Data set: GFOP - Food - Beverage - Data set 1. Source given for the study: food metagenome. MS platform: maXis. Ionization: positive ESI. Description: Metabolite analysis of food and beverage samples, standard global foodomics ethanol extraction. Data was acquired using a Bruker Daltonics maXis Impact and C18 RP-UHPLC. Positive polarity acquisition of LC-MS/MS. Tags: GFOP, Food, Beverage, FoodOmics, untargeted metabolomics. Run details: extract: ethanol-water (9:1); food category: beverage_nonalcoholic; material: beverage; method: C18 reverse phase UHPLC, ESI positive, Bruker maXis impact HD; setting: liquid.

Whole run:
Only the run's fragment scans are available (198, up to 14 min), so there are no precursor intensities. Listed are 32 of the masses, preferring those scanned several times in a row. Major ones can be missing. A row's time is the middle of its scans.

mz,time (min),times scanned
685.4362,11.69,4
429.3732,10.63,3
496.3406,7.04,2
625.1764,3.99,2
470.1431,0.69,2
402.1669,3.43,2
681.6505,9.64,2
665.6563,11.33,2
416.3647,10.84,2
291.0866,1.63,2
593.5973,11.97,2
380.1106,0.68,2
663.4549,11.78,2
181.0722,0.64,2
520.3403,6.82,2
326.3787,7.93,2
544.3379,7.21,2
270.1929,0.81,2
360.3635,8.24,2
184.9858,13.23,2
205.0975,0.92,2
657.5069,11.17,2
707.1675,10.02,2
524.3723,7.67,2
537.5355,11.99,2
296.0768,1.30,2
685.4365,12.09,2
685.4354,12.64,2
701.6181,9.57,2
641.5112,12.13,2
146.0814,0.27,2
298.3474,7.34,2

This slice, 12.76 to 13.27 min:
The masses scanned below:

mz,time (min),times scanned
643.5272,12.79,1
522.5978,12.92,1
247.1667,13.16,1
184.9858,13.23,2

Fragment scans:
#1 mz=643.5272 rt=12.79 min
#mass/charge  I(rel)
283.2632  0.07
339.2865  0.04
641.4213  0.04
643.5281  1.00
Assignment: Tentative composition C39H72NaO5+.

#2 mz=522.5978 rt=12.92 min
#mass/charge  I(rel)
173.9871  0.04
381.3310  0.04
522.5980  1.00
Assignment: Tentative composition C36H76N+.

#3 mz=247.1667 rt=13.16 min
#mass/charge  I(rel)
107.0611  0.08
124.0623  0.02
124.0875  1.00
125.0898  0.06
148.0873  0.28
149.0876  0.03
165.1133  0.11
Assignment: Tentative composition C12H19N6+. Estimated probability 0.74.
Fragment ions:
- 165.1133: C8H13N4+ (loss of C4H6N2)
- 148.0873: C8H10N3+ (loss of C4H9N3)
- 124.0875: C6H10N3+
- 107.0611: C6H7N2+

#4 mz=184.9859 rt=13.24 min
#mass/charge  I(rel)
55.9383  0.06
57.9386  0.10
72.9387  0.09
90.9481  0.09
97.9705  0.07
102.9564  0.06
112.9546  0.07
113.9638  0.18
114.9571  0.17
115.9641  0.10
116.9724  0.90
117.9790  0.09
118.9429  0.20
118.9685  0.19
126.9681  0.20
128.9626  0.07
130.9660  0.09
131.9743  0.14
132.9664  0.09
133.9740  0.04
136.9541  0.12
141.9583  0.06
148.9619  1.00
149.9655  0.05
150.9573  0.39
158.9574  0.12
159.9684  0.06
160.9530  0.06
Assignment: Likely inorganic or metal-containing ion. Estimated probability 0.80.

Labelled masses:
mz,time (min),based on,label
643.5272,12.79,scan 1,tentatively C39H72NaO5+
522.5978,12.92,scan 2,tentatively C36H76N+
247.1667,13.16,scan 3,tentatively C12H19N6+
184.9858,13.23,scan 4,probably an inorganic or metal-containing ion